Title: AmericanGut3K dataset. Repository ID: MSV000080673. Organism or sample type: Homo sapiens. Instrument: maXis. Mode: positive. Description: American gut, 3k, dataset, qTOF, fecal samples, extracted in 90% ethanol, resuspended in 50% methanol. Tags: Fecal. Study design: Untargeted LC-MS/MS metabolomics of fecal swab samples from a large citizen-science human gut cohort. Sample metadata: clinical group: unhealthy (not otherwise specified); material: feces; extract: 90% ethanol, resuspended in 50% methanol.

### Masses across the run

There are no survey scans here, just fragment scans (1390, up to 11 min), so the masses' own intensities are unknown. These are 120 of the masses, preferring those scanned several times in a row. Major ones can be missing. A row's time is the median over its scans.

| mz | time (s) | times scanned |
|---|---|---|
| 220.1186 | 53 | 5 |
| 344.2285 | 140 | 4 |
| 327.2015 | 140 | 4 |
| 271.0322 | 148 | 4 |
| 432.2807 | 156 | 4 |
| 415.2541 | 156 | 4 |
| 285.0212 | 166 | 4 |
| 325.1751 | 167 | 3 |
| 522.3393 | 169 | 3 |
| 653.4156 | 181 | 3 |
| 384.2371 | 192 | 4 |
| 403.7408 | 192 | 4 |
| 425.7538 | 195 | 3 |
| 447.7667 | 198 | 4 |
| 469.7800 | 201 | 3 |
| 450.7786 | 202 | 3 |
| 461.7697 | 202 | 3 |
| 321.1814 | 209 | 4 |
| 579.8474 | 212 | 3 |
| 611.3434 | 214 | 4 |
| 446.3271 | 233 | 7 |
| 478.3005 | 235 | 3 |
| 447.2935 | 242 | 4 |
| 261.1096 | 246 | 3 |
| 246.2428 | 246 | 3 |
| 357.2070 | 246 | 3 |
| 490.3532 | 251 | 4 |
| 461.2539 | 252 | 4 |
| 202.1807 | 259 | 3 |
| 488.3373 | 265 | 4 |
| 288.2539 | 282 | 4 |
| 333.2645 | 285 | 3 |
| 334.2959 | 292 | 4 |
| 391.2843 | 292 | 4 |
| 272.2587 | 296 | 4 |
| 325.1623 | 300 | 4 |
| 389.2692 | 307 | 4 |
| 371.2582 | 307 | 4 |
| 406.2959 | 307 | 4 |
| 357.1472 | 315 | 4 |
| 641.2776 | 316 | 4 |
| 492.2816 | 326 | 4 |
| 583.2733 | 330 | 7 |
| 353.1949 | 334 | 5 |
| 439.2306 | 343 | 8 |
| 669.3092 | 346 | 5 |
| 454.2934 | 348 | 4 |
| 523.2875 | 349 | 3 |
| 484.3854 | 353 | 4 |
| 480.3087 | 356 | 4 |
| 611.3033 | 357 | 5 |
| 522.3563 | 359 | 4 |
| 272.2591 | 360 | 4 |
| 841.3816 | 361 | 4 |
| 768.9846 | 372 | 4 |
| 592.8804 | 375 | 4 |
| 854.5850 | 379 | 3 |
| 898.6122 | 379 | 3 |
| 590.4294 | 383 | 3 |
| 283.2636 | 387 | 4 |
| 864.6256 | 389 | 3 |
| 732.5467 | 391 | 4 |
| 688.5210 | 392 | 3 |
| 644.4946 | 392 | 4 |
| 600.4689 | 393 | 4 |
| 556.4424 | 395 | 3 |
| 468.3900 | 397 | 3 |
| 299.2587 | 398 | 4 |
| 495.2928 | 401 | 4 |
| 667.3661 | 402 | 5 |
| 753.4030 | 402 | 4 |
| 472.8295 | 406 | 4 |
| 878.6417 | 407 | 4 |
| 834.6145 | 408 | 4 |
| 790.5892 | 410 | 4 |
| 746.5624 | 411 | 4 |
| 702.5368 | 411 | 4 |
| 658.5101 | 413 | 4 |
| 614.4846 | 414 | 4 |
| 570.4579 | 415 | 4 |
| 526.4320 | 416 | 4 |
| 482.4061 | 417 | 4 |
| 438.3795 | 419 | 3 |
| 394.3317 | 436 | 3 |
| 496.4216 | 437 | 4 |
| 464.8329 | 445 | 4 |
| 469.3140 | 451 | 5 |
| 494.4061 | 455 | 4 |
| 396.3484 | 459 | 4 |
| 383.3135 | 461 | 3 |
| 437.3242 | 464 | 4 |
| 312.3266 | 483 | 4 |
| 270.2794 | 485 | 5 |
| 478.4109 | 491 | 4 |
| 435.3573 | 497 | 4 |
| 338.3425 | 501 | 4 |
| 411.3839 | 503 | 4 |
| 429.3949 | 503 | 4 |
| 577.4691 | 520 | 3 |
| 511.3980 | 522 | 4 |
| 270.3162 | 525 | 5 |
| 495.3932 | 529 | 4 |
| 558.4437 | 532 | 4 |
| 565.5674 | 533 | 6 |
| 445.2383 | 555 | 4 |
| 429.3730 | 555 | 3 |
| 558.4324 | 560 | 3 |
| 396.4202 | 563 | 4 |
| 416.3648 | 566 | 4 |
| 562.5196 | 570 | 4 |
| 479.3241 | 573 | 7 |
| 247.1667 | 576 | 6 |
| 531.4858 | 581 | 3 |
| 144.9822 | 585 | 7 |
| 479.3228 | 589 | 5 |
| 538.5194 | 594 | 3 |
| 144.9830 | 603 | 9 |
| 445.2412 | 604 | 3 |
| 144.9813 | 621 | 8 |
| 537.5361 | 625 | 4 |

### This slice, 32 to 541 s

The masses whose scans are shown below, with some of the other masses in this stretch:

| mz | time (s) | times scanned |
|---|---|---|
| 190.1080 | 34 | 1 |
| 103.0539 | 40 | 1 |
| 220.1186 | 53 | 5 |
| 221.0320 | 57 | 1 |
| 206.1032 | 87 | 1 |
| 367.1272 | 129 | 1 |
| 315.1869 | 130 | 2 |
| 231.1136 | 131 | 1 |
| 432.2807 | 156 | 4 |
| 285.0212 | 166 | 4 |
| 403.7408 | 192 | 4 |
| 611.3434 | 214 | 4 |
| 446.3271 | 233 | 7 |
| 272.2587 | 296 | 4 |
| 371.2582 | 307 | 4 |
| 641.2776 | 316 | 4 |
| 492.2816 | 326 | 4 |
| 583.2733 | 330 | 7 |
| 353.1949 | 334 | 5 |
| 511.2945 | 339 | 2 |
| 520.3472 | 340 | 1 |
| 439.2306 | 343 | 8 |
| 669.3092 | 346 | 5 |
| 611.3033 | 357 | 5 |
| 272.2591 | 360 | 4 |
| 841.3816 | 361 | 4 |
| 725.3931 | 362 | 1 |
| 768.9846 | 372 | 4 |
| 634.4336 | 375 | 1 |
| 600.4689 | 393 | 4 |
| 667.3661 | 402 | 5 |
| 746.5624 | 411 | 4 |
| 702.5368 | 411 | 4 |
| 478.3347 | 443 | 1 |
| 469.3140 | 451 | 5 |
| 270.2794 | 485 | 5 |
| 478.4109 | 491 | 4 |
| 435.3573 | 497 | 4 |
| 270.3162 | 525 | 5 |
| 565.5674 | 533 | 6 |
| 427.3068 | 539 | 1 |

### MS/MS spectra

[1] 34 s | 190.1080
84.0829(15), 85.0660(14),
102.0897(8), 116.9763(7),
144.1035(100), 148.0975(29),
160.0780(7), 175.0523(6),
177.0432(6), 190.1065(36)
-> Composition C8H16NO4+; not identified further. A better scan would help confirm this.

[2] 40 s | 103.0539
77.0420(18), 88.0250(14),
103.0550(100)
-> Best ion formula, uncertain: C8H7+. A better scan would help confirm this.

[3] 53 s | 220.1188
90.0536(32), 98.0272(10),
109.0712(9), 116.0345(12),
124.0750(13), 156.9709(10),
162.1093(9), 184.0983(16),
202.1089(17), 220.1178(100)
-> Composition C9H18NO5+; not identified further.

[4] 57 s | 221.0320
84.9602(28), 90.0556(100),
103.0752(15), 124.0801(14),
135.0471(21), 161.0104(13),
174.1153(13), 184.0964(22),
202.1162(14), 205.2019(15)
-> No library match. Formula: undetermined. Losses from the precursor: C2H4O2 to 161.0104. Low-mass fragments fit 90.0556 C3H8NO2+.

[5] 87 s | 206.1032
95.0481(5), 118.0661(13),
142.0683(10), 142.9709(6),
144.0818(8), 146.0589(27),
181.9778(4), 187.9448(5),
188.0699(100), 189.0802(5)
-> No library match. Formula: undetermined.

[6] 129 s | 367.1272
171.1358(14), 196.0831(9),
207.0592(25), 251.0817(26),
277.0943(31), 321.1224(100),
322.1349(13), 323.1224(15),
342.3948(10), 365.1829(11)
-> C20H19N2O5+; most likely C20H18N2O5 as [M+H]+. No structure assigned. A better scan would help confirm this.

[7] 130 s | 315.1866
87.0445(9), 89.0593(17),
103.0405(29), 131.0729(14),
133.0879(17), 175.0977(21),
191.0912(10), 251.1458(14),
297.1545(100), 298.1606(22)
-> Reads as magnesium adduct ion (MgC15H31O3S+).

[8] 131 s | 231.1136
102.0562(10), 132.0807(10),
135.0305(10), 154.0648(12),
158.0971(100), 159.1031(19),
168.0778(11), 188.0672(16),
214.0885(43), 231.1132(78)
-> Tentatively Tetrahydroharman-3-carboxylic acid, CC1NC(C(=O)O)Cc2c1[nH]c1ccccc21 (C13H14N2O2, [M+H]+). A better scan would help confirm this.
Ranked candidates for C13H14N2O2 [M+H]+:
Tetrahydroharman-3-carboxylic acid, CC1NC(C(=O)O)Cc2c1[nH]c1ccccc21 0.70
other 0.30

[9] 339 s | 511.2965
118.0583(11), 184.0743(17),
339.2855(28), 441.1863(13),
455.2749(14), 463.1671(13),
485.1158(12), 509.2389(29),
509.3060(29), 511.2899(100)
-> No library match. Formula: undetermined.

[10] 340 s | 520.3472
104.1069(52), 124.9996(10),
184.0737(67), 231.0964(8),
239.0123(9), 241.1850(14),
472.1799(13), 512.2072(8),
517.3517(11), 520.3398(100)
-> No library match. Formula: undetermined. Low-mass fragments fit 104.1069 C5H14NO+. Often a marker: 104.1069 (choline); isomers are possible.

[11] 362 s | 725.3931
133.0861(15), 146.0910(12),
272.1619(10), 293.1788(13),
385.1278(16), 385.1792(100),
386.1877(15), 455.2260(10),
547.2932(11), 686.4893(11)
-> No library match. Formula: undetermined. Low-mass fragments fit 133.0861 C6H13O3+. Often a marker: 133.0861 (polyethylene glycol unit); isomers are possible.

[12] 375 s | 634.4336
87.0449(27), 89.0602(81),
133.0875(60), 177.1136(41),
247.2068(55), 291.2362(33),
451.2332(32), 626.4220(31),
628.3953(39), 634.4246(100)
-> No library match. Formula: undetermined. Low-mass fragments fit 89.0602 C4H9O2+, 87.0449 C4H7O2+. Often a marker: 89.0602 (polyethylene glycol unit); isomers are possible.

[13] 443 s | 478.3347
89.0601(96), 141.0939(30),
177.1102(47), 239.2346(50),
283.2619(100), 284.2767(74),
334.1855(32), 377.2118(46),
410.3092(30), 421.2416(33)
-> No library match. Formula: undetermined. Low-mass fragments fit 89.0601 C4H9O2+. Often a marker: 89.0601 (polyethylene glycol unit); isomers are possible.

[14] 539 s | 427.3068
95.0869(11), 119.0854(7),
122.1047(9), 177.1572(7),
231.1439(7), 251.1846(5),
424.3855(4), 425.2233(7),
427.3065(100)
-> Best ion formula, uncertain: C25H39N4O2+.

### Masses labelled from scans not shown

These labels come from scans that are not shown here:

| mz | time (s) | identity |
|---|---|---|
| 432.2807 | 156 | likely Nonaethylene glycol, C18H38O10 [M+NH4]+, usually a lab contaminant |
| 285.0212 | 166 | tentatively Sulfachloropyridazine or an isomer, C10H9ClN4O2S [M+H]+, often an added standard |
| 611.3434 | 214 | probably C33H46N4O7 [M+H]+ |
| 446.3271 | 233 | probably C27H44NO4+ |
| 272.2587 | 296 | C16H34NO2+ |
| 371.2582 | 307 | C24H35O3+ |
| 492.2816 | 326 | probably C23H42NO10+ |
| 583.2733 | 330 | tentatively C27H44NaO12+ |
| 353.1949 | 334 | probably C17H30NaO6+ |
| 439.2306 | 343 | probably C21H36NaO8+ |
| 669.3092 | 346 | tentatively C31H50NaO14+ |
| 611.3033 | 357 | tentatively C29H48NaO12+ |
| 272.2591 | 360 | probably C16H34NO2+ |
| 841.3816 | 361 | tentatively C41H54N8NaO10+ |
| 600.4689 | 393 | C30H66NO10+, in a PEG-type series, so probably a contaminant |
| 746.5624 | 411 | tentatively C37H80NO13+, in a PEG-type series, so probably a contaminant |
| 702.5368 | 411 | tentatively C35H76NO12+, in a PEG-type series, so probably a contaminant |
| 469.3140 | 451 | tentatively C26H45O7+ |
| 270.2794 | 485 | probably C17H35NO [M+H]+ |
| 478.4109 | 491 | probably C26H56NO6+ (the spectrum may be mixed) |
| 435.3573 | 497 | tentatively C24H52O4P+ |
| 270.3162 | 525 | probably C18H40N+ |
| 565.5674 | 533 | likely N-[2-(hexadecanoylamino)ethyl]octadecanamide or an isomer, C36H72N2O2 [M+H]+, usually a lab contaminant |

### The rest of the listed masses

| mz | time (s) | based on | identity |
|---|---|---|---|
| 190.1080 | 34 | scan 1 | probably C8H16NO4+ |
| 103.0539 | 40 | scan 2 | tentatively C8H7+ |
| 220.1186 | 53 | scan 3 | probably C9H18NO5+ |
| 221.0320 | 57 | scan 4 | not assigned |
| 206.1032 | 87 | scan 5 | not assigned |
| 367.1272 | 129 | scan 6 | probably C20H18N2O5 [M+H]+ |
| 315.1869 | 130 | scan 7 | probably a magnesium adduct ion |
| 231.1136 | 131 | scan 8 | tentatively Tetrahydroharman-3-carboxylic acid, C13H14N2O2 [M+H]+ |
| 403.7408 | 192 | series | likely a PEG-type polymer or detergent, in a series 44.026 Da apart in neutral mass |
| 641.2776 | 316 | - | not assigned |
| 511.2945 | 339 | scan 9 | not assigned |
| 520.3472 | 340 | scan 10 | not assigned |
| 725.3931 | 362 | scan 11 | not assigned |
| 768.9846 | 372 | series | likely a PEG-type polymer or detergent, in a series 44.026 Da apart in neutral mass |
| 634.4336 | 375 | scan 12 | not assigned |
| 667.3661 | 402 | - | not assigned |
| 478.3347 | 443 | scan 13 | not assigned |
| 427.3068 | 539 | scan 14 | tentatively C25H39N4O2+ |